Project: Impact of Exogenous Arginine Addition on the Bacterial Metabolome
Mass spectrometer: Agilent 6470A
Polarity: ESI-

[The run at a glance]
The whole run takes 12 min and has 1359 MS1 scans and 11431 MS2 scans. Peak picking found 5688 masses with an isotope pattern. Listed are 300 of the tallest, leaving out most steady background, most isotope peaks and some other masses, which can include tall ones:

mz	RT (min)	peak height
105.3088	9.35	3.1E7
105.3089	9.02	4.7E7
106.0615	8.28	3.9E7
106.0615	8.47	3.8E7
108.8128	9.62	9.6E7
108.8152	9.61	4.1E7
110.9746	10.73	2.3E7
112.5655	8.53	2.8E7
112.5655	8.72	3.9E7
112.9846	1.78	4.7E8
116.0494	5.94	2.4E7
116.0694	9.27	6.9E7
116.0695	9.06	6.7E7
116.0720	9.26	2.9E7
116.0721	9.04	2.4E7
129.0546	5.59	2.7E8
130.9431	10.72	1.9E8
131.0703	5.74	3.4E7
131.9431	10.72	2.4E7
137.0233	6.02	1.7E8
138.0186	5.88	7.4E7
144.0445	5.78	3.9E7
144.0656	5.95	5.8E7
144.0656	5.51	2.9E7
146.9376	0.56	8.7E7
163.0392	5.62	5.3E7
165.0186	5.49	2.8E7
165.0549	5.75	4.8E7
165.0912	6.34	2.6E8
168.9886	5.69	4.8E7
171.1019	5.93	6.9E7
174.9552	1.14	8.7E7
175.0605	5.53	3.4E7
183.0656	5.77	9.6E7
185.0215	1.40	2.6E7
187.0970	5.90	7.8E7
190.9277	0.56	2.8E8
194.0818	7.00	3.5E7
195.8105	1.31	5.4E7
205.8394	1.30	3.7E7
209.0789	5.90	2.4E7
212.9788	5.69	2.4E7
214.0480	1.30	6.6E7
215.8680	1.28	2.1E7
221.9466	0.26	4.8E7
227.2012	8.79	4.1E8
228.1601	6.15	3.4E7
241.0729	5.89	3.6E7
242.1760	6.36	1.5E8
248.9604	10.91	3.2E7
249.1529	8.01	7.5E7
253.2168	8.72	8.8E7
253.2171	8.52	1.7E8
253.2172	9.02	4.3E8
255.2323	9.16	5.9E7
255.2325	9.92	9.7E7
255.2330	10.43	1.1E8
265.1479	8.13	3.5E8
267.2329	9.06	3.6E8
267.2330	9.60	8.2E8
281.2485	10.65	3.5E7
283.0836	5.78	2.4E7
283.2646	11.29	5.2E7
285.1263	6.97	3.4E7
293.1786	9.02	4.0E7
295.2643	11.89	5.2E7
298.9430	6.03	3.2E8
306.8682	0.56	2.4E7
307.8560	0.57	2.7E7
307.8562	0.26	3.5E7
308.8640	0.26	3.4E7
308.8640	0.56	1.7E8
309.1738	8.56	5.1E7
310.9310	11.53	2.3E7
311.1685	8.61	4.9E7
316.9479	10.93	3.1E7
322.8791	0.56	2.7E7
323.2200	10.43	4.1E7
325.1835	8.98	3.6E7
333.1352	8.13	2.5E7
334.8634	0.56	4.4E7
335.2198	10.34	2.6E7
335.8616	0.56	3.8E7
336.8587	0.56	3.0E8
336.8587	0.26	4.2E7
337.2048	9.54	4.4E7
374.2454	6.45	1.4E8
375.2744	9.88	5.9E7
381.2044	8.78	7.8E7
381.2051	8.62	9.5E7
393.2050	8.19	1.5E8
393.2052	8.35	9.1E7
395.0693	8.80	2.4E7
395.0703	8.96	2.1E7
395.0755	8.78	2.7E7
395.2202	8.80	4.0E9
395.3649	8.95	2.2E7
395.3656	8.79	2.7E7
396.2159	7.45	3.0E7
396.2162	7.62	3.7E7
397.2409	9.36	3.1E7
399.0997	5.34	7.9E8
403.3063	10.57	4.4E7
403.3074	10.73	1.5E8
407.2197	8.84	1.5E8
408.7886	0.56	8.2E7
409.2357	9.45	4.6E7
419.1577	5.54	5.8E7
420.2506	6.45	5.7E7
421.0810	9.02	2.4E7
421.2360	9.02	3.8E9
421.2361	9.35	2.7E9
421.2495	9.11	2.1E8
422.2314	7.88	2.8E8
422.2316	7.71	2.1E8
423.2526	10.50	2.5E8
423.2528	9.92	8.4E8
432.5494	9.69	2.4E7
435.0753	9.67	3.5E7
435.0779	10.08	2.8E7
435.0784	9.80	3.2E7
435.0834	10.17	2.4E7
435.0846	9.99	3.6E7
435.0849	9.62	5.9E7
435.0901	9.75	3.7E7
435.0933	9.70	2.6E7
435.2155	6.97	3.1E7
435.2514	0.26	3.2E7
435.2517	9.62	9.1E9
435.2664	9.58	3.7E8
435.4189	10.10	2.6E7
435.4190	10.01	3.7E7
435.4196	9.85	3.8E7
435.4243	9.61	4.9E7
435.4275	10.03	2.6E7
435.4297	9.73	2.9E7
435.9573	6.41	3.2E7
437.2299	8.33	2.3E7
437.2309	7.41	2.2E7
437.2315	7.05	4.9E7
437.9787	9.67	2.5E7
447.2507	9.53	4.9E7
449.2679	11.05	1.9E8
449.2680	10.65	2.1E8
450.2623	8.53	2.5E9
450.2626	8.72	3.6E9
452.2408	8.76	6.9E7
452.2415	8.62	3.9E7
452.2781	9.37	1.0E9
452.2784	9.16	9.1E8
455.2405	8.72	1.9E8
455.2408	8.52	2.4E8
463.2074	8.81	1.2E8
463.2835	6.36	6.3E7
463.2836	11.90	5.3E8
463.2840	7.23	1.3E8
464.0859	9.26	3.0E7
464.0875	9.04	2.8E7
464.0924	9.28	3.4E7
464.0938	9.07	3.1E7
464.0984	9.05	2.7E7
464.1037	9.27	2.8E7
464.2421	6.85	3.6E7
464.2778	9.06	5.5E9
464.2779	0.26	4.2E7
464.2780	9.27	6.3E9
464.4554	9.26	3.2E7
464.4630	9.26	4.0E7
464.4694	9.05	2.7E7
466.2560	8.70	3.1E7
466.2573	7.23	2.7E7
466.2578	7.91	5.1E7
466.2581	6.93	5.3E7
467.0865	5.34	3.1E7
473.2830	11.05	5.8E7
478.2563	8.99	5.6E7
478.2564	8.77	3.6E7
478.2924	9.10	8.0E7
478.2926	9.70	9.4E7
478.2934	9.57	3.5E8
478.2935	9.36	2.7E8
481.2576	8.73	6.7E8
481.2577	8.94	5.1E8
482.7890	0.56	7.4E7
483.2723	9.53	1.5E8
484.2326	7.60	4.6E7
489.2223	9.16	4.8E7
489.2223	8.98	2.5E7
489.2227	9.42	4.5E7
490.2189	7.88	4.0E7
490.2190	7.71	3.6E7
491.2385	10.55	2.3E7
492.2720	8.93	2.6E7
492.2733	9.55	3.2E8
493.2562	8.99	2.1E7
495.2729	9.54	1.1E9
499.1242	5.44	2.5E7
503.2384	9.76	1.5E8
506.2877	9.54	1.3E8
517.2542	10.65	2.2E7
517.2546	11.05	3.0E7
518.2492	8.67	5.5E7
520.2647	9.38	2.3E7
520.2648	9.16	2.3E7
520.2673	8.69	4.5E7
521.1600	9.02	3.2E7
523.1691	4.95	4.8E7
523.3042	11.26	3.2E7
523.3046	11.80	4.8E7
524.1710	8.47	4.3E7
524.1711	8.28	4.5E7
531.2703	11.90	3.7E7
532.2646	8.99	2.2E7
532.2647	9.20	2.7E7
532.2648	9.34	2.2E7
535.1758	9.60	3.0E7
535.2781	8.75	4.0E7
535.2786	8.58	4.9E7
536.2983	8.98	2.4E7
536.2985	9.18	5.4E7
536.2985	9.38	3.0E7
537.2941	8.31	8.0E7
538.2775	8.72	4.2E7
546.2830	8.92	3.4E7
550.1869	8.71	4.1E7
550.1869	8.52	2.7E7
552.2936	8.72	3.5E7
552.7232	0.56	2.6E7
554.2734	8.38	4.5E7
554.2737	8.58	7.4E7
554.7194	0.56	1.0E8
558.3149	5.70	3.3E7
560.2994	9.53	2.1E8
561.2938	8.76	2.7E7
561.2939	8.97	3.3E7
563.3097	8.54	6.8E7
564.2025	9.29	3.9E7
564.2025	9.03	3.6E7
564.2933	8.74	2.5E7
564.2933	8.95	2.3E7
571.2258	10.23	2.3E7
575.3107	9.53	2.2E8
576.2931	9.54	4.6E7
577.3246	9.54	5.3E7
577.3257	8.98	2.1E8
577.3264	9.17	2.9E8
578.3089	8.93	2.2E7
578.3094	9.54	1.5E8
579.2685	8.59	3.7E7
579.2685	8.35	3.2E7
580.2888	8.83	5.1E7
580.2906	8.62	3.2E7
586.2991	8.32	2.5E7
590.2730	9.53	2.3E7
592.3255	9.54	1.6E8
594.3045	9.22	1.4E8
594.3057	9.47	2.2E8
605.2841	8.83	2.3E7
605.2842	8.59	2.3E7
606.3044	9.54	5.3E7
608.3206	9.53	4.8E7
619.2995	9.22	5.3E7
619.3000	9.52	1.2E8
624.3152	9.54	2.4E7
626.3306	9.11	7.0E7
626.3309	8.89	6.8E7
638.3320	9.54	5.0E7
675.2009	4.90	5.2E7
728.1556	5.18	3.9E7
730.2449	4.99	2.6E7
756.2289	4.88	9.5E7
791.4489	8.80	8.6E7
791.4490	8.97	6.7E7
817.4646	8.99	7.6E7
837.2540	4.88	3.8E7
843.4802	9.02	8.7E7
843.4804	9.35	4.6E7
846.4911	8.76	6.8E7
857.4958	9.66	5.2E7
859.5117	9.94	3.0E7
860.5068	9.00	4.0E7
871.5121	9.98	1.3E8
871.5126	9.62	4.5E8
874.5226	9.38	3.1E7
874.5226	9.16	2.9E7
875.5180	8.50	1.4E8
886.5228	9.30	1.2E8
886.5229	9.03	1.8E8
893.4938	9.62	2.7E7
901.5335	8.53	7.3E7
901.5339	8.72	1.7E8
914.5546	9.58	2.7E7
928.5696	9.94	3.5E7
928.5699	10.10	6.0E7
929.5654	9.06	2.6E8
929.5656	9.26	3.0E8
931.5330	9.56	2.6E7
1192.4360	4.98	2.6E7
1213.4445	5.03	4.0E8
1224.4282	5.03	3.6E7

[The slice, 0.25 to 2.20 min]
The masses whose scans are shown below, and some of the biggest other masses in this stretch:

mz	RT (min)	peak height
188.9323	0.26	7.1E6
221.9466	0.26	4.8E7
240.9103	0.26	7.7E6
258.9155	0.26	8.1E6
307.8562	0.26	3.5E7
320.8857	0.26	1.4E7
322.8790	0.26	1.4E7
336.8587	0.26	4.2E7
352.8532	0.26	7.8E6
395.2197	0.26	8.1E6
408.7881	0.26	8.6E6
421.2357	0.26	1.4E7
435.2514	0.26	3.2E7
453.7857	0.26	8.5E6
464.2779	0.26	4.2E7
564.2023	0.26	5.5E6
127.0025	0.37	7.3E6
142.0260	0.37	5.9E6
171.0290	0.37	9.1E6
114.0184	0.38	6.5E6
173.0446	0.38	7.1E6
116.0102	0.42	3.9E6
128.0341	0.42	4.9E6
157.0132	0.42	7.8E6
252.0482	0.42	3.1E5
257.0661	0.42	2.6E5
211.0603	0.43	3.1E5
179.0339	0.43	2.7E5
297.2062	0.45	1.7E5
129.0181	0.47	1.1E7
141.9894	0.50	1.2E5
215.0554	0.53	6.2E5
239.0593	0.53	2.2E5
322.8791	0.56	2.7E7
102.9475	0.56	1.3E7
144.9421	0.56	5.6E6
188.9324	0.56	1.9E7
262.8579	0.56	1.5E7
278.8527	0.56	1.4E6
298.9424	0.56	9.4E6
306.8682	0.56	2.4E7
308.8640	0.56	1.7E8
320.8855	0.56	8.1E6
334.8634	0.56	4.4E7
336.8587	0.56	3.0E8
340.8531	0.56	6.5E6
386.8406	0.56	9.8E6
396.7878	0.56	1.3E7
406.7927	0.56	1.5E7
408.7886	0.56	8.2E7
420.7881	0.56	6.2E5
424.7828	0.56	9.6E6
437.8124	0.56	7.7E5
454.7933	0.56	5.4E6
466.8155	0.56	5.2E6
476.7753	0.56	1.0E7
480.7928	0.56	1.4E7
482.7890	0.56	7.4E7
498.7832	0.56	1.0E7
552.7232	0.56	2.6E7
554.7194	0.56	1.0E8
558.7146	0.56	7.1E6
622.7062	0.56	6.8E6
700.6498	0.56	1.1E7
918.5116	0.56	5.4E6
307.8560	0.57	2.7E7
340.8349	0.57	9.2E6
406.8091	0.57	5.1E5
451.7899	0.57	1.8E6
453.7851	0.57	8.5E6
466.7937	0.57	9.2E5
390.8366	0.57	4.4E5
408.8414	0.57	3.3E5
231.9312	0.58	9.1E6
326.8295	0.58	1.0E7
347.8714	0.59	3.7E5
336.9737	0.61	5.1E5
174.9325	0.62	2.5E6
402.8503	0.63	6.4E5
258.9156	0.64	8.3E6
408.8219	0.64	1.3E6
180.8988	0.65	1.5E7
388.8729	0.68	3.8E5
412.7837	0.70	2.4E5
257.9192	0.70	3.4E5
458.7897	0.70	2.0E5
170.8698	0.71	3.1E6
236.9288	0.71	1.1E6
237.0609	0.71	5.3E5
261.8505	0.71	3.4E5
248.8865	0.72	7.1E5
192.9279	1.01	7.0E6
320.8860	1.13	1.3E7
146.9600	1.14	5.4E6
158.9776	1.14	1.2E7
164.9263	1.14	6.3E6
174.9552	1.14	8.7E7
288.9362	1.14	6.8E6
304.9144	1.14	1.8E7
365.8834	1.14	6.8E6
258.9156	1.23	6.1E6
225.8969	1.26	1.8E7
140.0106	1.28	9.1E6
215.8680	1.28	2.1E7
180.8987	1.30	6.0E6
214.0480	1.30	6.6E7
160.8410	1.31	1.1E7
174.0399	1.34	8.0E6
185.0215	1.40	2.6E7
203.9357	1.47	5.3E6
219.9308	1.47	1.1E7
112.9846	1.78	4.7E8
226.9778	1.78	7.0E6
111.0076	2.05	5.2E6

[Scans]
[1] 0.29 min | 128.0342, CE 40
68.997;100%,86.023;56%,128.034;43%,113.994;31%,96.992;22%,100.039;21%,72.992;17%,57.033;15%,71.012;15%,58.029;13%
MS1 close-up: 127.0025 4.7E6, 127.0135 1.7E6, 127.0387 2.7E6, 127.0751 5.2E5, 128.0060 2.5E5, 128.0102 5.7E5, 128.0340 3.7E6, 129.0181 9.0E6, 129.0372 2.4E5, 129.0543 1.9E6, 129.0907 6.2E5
Best ion formula, uncertain: C5H6NO3-. Estimated probability 0.77.
Assigned peaks:
- 57.033 C3H5O- loss of C2HNO2
- 58.029 C2H4NO- loss of C3H2O2
- 68.997 C3HO2- loss of C2H5NO
- 71.012 C3H3O2- loss of C2H3NO
- 72.992 C2HO3- loss of C3H5N
- 86.023 C3H4NO2- loss of C2H2O
- 96.992 C4HO3- loss of CH5N
- 100.039 C4H6NO2- loss of CO
- 128.034 C5H6NO3- precursor

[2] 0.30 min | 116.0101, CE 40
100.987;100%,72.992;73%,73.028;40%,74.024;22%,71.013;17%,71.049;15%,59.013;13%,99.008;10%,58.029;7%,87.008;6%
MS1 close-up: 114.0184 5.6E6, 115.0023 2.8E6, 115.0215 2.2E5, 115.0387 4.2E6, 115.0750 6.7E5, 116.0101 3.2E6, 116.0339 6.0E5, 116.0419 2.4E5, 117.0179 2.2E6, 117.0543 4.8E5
Best ion formula, uncertain: C2H2N3O3-. Some main peaks are unassigned, so the spectrum may be mixed.

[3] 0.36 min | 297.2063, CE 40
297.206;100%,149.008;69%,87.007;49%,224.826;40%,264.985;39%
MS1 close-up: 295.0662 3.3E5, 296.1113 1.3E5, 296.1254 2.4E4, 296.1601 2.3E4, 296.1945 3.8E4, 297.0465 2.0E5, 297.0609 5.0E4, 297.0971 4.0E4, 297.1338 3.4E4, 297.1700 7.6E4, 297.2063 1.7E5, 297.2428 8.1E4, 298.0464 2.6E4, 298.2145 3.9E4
Best ion formula, uncertain: C17H29O4-. The spectrum may be mixed.

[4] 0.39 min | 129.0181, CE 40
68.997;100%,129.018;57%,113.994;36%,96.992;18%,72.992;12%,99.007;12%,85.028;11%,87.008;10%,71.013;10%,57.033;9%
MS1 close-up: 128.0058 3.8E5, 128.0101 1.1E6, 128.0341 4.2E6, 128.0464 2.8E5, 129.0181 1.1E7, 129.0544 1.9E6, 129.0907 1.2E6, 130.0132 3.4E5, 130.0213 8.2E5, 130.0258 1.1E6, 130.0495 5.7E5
Ion formula C5H5O4-; adduct and structure open. Estimated probability 0.91.
Assigned peaks:
- 57.033 C3H5O- loss of C2O3
- 68.997 C3HO2- loss of C2H4O2
- 71.013 C3H3O2- loss of C2H2O2
- 72.992 C2HO3- loss of C3H4O
- 85.028 C4H5O2- loss of CO2
- 87.008 C3H3O3- loss of C2H2O
- 96.992 C4HO3- loss of CH4O
- 99.007 C4H3O3- loss of CH2O
- 113.994 C4H2O4-•
- 129.018 C5H5O4- precursor

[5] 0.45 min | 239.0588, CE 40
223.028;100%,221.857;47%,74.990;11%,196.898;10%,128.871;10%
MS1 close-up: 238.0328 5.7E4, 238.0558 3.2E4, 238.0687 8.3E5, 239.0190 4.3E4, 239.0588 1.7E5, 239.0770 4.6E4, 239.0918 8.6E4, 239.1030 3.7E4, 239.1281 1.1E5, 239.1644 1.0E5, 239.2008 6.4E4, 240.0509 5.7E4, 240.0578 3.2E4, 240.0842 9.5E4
Best ion formula, uncertain: C8H13O8-. What was isolated is the M+2 isotope of that ion. The spectrum may be mixed.

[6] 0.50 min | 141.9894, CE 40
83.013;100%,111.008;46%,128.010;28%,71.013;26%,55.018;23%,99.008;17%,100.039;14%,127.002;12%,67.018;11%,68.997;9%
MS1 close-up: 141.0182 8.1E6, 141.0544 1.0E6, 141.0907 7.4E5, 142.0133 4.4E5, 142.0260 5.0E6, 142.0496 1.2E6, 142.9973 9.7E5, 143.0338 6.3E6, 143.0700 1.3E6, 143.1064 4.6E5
Formula: undetermined. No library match. The spectrum may be mixed.

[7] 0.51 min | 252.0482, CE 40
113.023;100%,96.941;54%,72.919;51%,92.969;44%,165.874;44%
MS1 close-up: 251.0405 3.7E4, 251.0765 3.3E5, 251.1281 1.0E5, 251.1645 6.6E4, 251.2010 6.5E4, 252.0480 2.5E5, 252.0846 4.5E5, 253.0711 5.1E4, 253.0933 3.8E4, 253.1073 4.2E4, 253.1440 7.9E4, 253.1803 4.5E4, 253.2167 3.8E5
Likely inorganic or metal-containing ion. Estimated probability 0.65. The spectrum may be mixed.

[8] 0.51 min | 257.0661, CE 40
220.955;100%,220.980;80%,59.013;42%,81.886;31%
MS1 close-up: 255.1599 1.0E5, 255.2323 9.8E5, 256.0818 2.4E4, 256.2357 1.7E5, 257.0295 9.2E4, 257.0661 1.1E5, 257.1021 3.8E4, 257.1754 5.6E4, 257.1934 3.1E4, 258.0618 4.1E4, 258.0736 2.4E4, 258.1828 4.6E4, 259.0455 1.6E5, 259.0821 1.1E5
Best ion formula, uncertain: C11H13O7-. Another ion of the same compound would help confirm this. Some main peaks are unassigned, so the spectrum may be mixed. The spectrum may be mixed.

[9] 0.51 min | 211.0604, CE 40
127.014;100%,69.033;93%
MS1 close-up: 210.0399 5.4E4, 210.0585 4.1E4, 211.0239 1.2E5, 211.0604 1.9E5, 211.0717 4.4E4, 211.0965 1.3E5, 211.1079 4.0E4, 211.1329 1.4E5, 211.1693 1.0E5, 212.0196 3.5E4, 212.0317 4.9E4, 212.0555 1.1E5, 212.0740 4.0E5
Best ion formula, uncertain: C10H11O5-. A better scan would help confirm this. The spectrum may be mixed.

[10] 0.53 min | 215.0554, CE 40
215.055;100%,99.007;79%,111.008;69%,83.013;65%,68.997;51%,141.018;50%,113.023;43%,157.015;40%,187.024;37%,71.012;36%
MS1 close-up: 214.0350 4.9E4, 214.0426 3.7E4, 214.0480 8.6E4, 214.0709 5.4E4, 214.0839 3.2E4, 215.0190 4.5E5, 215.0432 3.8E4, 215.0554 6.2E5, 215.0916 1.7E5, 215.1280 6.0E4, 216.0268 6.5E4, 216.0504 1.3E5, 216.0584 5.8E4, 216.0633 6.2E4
Ion formula C9H11O6-; adduct and structure open. Estimated probability 0.98.
Assigned peaks:
- 68.997 C3HO2-
- 71.012 C3H3O2-
- 83.013 C4H3O2-
- 99.007 C4H3O3-
- 111.008 C5H3O3-
- 113.023 C5H5O3-
- 141.018 C6H5O4- loss of C3H6O2
- 187.024 C7H7O6- loss of C2H4
- 215.055 C9H11O6- precursor

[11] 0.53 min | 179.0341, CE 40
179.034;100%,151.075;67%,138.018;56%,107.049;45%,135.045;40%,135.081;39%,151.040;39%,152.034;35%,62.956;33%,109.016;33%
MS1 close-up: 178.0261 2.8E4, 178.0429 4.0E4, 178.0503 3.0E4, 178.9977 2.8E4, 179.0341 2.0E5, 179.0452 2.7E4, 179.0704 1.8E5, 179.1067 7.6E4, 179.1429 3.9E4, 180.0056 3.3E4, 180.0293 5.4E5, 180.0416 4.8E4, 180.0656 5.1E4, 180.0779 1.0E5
Best ion formula, uncertain: C9H7O4-. A better scan would help confirm this. The spectrum may be mixed.

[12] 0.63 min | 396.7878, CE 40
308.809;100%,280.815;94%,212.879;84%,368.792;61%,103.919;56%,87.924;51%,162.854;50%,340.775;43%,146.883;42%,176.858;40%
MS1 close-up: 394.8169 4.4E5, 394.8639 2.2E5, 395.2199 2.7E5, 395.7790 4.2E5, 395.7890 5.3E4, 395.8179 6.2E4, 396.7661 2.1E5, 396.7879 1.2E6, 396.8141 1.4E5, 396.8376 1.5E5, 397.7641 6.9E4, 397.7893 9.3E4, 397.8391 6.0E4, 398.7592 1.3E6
Likely inorganic or metal-containing ion. Estimated probability 0.80.

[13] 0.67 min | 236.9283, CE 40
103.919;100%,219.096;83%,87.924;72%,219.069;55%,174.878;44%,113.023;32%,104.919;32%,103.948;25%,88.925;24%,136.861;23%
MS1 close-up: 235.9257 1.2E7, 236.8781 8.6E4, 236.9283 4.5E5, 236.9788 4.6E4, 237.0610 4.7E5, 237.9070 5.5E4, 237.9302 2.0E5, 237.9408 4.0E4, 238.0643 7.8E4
Likely inorganic or metal-containing ion. Estimated probability 0.65. The spectrum may be mixed.

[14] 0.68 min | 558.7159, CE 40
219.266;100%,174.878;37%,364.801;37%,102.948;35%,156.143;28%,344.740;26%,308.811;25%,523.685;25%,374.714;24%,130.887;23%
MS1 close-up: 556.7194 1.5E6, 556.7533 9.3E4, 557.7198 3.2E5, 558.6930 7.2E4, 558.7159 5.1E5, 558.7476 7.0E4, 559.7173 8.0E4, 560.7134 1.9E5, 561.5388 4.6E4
Likely inorganic or metal-containing ion. Estimated probability 0.65.

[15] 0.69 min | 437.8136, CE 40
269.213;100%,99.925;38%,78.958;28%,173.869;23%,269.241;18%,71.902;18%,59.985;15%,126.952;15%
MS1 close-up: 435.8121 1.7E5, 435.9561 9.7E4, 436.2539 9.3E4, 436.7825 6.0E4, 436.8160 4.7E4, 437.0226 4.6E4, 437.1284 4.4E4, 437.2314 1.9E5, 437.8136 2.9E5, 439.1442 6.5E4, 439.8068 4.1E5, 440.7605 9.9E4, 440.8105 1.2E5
Likely inorganic or metal-containing ion. Estimated probability 0.65.

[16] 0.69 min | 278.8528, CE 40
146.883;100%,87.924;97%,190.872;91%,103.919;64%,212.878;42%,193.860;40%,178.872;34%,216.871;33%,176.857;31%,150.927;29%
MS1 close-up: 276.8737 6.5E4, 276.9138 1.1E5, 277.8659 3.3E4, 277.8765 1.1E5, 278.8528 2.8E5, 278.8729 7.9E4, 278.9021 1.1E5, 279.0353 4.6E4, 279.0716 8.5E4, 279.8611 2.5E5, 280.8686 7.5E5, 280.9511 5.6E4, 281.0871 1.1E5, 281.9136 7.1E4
Likely inorganic or metal-containing ion. Estimated probability 0.80. The spectrum may be mixed.

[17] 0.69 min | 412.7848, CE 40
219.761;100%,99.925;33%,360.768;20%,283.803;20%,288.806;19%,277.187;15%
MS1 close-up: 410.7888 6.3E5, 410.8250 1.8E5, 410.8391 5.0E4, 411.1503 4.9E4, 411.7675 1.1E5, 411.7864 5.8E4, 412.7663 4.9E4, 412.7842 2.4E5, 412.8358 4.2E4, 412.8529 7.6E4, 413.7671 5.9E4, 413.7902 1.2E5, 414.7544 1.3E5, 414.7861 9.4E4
Likely inorganic or metal-containing ion. Estimated probability 0.65.

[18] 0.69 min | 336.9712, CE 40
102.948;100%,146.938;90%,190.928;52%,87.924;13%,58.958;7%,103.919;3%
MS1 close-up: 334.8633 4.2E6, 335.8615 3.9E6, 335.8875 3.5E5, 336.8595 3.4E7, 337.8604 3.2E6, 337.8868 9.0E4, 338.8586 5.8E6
Likely inorganic or metal-containing ion. Estimated probability 0.65. The spectrum may be mixed.

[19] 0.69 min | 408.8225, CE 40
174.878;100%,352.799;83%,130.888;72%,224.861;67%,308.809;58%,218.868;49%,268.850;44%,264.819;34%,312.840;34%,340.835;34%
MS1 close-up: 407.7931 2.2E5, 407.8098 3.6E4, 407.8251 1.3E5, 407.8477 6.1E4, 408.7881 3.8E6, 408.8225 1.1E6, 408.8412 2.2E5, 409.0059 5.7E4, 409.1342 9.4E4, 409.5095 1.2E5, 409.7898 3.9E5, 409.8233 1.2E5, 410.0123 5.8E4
Likely inorganic or metal-containing ion. Estimated probability 0.80. The spectrum may be mixed.

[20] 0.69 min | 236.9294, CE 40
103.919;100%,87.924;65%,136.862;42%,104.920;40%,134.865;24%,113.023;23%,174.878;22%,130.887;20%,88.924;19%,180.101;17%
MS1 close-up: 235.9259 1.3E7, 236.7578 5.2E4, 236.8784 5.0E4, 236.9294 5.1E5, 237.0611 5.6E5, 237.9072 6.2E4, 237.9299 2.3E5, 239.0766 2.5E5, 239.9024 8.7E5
Likely inorganic or metal-containing ion. Estimated probability 0.80. The spectrum may be mixed.

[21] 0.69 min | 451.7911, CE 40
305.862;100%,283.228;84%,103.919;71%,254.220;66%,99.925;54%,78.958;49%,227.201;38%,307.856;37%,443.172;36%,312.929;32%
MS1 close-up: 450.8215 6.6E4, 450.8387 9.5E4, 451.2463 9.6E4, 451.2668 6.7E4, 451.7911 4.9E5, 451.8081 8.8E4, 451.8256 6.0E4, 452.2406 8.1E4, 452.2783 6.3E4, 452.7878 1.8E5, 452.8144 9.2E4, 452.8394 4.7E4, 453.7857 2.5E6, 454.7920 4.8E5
Likely inorganic or metal-containing ion. Estimated probability 0.80.

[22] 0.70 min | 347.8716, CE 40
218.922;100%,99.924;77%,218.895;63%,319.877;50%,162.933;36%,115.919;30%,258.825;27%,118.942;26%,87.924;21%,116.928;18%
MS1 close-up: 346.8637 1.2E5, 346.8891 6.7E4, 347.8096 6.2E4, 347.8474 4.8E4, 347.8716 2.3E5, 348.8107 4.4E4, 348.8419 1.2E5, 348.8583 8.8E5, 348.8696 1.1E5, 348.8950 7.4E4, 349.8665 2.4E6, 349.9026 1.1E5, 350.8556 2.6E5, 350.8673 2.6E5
Likely inorganic or metal-containing ion. Estimated probability 0.65.

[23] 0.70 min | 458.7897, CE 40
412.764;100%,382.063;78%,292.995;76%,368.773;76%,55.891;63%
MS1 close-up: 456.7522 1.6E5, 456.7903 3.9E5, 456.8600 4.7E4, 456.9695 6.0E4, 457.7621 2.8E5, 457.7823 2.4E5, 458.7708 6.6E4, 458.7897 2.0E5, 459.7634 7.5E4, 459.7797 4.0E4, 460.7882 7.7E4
Likely inorganic or metal-containing ion. Estimated probability 0.65.

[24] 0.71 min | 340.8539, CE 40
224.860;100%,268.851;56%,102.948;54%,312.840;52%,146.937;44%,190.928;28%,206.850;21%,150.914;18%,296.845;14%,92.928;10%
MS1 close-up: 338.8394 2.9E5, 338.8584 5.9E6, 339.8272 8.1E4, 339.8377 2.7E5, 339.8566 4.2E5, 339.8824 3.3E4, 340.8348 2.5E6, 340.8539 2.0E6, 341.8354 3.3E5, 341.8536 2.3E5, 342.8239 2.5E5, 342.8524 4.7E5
Likely inorganic or metal-containing ion. Estimated probability 0.80. The spectrum may be mixed.

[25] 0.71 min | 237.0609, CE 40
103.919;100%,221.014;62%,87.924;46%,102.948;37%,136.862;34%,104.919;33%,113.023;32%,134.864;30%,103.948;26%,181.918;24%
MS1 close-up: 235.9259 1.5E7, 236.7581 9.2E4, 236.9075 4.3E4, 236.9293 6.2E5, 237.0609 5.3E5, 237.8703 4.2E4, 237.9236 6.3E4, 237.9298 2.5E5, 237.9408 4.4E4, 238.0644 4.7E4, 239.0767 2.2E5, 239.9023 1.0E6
Likely inorganic or metal-containing ion. Estimated probability 0.80. The spectrum may be mixed.

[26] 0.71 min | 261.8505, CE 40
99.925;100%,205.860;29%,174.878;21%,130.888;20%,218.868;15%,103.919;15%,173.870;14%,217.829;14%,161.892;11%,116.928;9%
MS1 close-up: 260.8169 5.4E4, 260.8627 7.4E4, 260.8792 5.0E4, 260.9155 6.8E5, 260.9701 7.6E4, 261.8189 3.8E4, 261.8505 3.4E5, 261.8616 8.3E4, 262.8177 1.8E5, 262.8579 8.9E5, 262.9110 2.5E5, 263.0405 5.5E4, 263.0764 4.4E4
Likely inorganic or metal-containing ion. Estimated probability 0.80.

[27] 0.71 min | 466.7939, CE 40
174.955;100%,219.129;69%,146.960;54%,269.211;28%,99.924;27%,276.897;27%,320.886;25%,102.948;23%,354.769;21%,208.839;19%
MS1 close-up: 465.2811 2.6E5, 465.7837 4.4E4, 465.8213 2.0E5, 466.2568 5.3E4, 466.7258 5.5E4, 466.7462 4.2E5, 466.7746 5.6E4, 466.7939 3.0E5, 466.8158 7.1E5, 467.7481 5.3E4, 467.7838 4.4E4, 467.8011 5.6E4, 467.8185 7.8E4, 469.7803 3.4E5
Likely inorganic or metal-containing ion. Estimated probability 0.80. The spectrum may be mixed.

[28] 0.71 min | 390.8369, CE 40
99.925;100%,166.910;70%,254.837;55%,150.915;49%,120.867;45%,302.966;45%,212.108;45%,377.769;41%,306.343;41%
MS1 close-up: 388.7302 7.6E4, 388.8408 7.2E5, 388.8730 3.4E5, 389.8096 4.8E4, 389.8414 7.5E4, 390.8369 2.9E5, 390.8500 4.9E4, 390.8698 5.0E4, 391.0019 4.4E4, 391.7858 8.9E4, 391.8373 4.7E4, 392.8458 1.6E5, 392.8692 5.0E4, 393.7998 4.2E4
Likely inorganic or metal-containing ion. Estimated probability 0.65.

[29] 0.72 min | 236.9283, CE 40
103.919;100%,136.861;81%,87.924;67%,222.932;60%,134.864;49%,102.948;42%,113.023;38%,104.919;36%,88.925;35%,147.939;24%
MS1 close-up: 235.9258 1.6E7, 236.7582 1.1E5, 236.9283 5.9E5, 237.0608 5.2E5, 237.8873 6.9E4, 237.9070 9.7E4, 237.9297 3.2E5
Likely inorganic or metal-containing ion. Estimated probability 0.80. The spectrum may be mixed.

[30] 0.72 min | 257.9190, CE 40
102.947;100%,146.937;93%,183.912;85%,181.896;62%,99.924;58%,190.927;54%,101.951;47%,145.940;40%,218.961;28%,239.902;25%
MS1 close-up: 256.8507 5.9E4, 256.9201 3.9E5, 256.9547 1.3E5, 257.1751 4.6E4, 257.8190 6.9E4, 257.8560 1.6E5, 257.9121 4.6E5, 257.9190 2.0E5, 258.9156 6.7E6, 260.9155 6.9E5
Likely inorganic or metal-containing ion. Estimated probability 0.80. The spectrum may be mixed.

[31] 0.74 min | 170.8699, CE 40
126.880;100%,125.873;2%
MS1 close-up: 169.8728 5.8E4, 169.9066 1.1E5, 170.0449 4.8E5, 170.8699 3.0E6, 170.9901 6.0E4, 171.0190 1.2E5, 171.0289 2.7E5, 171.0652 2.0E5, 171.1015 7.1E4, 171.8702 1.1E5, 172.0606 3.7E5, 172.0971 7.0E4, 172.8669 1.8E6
Likely inorganic or metal-containing ion. Estimated probability 0.80.

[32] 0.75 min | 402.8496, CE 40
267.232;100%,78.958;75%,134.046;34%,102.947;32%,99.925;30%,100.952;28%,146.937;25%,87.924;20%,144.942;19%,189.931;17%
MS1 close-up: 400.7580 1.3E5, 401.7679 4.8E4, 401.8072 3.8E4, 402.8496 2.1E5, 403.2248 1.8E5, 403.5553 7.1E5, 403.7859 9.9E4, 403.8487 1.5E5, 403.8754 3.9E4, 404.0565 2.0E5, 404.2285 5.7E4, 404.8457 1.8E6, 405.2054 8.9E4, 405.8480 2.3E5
Likely inorganic or metal-containing ion. Estimated probability 0.80. The spectrum may be mixed.

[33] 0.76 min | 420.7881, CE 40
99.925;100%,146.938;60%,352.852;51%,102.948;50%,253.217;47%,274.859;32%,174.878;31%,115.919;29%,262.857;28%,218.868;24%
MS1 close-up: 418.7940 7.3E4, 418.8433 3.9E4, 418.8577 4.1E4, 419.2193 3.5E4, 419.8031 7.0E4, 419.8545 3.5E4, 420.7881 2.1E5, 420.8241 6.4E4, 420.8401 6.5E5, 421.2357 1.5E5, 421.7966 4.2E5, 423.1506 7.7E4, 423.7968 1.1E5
Likely inorganic or metal-containing ion. Estimated probability 0.80. The spectrum may be mixed.

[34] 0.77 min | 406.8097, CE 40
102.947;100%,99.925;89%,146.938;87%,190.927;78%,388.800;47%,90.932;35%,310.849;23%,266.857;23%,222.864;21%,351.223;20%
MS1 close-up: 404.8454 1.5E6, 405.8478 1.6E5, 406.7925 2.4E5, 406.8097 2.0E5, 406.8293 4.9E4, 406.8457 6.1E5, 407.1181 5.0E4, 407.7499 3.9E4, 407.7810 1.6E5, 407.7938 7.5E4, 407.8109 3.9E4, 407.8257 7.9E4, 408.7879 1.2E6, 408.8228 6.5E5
Likely inorganic or metal-containing ion. Estimated probability 0.65. The spectrum may be mixed.

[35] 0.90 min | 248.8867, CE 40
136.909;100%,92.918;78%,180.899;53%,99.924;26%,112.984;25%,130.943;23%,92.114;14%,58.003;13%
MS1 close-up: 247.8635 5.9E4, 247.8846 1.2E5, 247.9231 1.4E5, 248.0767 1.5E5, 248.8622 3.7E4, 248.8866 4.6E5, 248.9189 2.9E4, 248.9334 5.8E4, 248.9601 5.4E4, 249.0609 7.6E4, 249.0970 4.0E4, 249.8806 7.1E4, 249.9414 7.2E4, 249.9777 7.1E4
Likely inorganic or metal-containing ion. Estimated probability 0.80.

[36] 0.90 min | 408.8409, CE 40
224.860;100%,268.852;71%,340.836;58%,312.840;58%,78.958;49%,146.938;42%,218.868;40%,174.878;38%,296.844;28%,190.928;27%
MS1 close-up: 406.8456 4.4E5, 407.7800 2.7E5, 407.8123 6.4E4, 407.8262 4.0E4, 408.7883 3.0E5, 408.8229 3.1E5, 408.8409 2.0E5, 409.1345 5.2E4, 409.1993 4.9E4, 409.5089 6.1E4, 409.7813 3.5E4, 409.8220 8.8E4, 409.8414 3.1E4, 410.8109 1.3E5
Likely inorganic or metal-containing ion. Estimated probability 0.80. The spectrum may be mixed.

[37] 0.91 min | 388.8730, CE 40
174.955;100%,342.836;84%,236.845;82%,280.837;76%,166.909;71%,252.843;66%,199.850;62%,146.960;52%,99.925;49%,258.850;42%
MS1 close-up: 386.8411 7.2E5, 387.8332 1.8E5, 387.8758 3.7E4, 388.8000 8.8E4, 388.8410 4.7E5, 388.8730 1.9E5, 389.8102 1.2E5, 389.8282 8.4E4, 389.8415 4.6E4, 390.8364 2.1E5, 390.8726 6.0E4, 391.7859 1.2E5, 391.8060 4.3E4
Likely inorganic or metal-containing ion. Estimated probability 0.80. The spectrum may be mixed.

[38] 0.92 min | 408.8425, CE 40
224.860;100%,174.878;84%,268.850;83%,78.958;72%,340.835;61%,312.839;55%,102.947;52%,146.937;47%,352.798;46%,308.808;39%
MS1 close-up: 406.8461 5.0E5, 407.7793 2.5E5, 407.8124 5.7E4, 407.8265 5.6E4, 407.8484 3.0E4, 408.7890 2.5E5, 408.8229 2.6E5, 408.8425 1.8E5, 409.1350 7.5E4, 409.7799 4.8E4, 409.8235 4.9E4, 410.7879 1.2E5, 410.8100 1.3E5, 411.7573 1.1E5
Likely inorganic or metal-containing ion. Estimated probability 0.80. The spectrum may be mixed.

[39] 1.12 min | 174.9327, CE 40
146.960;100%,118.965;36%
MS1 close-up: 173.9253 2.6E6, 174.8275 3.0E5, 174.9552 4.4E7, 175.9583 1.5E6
Likely inorganic or metal-containing ion. Estimated probability 0.80. The spectrum may be mixed.

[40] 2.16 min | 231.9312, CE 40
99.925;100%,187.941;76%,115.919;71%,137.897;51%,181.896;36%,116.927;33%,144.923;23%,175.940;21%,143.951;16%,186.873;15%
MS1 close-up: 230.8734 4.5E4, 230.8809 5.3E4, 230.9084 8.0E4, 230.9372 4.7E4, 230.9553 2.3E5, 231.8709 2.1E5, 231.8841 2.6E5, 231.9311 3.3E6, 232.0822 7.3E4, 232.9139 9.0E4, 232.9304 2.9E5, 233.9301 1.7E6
Likely inorganic or metal-containing ion. Estimated probability 0.80.

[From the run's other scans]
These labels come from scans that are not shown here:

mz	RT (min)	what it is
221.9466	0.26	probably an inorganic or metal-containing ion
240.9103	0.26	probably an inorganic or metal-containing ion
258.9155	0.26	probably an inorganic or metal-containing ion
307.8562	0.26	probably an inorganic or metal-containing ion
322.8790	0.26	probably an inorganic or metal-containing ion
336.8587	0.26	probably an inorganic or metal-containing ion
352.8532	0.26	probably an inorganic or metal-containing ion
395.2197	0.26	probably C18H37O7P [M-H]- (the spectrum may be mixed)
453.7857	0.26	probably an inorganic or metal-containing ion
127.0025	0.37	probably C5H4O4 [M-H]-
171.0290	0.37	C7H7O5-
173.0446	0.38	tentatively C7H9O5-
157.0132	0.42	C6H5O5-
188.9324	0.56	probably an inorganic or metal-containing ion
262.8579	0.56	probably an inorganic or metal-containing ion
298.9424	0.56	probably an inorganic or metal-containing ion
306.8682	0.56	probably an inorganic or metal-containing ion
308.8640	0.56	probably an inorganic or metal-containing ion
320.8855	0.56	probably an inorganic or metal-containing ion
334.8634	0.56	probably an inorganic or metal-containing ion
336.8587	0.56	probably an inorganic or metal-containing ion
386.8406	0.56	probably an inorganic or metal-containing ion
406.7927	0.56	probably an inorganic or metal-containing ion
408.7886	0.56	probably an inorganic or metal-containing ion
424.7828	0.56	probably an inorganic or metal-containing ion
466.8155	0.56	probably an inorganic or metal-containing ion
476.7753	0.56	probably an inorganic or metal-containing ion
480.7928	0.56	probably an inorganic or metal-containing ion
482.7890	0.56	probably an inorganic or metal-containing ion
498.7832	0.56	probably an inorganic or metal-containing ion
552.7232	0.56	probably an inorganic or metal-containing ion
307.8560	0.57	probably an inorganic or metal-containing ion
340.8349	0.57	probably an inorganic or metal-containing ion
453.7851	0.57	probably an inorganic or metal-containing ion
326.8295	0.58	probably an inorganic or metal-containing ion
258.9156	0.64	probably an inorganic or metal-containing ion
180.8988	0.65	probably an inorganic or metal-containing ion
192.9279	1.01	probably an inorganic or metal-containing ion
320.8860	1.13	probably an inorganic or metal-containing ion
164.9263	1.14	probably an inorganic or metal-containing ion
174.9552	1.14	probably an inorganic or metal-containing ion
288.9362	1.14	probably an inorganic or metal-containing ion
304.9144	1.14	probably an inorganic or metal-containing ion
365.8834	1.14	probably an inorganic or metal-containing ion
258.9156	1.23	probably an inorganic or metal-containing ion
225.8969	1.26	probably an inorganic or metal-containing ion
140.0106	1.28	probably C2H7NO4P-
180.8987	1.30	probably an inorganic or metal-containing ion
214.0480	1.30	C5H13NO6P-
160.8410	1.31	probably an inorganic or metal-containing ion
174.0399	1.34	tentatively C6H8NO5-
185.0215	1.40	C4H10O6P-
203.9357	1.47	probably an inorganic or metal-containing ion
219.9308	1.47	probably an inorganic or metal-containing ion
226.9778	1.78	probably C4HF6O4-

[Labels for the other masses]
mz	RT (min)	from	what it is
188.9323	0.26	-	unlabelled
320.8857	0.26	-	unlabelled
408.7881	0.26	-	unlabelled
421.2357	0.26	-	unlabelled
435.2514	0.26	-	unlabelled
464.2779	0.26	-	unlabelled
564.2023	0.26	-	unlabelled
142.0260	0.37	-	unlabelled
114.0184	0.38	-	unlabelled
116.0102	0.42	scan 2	tentatively C2H2N3O3- (the spectrum may be mixed)
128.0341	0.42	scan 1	tentatively C5H6NO3-
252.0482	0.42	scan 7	probably an inorganic or metal-containing ion
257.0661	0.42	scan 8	tentatively C11H13O7- (the spectrum may be mixed)
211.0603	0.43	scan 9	tentatively C10H11O5- (the spectrum may be mixed)
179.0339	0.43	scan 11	tentatively C9H7O4- (the spectrum may be mixed)
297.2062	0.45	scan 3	tentatively C17H29O4- (the spectrum may be mixed)
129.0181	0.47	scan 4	C5H5O4-
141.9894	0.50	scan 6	unlabelled
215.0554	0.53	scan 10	C9H11O6-
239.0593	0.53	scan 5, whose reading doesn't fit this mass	unlabelled
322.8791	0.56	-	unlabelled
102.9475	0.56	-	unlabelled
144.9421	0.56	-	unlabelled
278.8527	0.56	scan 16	probably an inorganic or metal-containing ion
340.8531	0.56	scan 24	probably an inorganic or metal-containing ion
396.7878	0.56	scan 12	probably an inorganic or metal-containing ion
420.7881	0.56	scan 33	probably an inorganic or metal-containing ion
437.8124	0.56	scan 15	probably an inorganic or metal-containing ion
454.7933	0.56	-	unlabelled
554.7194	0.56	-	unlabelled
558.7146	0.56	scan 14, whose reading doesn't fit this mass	unlabelled
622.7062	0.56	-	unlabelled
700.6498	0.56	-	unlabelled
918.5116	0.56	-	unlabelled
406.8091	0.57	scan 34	probably an inorganic or metal-containing ion
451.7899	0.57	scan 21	probably an inorganic or metal-containing ion
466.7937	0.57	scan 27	probably an inorganic or metal-containing ion
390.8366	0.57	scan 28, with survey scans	probably an isotope peak of 388.8405
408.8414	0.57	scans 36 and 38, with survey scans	probably an isotope peak of 406.8459
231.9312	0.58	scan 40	probably an inorganic or metal-containing ion
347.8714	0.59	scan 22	probably an inorganic or metal-containing ion
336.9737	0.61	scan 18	probably an inorganic or metal-containing ion
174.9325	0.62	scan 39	probably an inorganic or metal-containing ion
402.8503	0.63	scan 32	probably an inorganic or metal-containing ion
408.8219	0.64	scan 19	probably an inorganic or metal-containing ion
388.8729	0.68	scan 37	probably an inorganic or metal-containing ion
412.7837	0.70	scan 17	probably an inorganic or metal-containing ion
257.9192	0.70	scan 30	probably an inorganic or metal-containing ion
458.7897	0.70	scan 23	probably an inorganic or metal-containing ion
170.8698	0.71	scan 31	probably an inorganic or metal-containing ion
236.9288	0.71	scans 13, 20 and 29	probably an inorganic or metal-containing ion
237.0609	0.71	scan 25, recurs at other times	probably an inorganic or metal-containing ion (perhaps background, or a peak's tail)
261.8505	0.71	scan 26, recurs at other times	probably an inorganic or metal-containing ion (perhaps background, or a peak's tail)
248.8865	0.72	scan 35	probably an inorganic or metal-containing ion
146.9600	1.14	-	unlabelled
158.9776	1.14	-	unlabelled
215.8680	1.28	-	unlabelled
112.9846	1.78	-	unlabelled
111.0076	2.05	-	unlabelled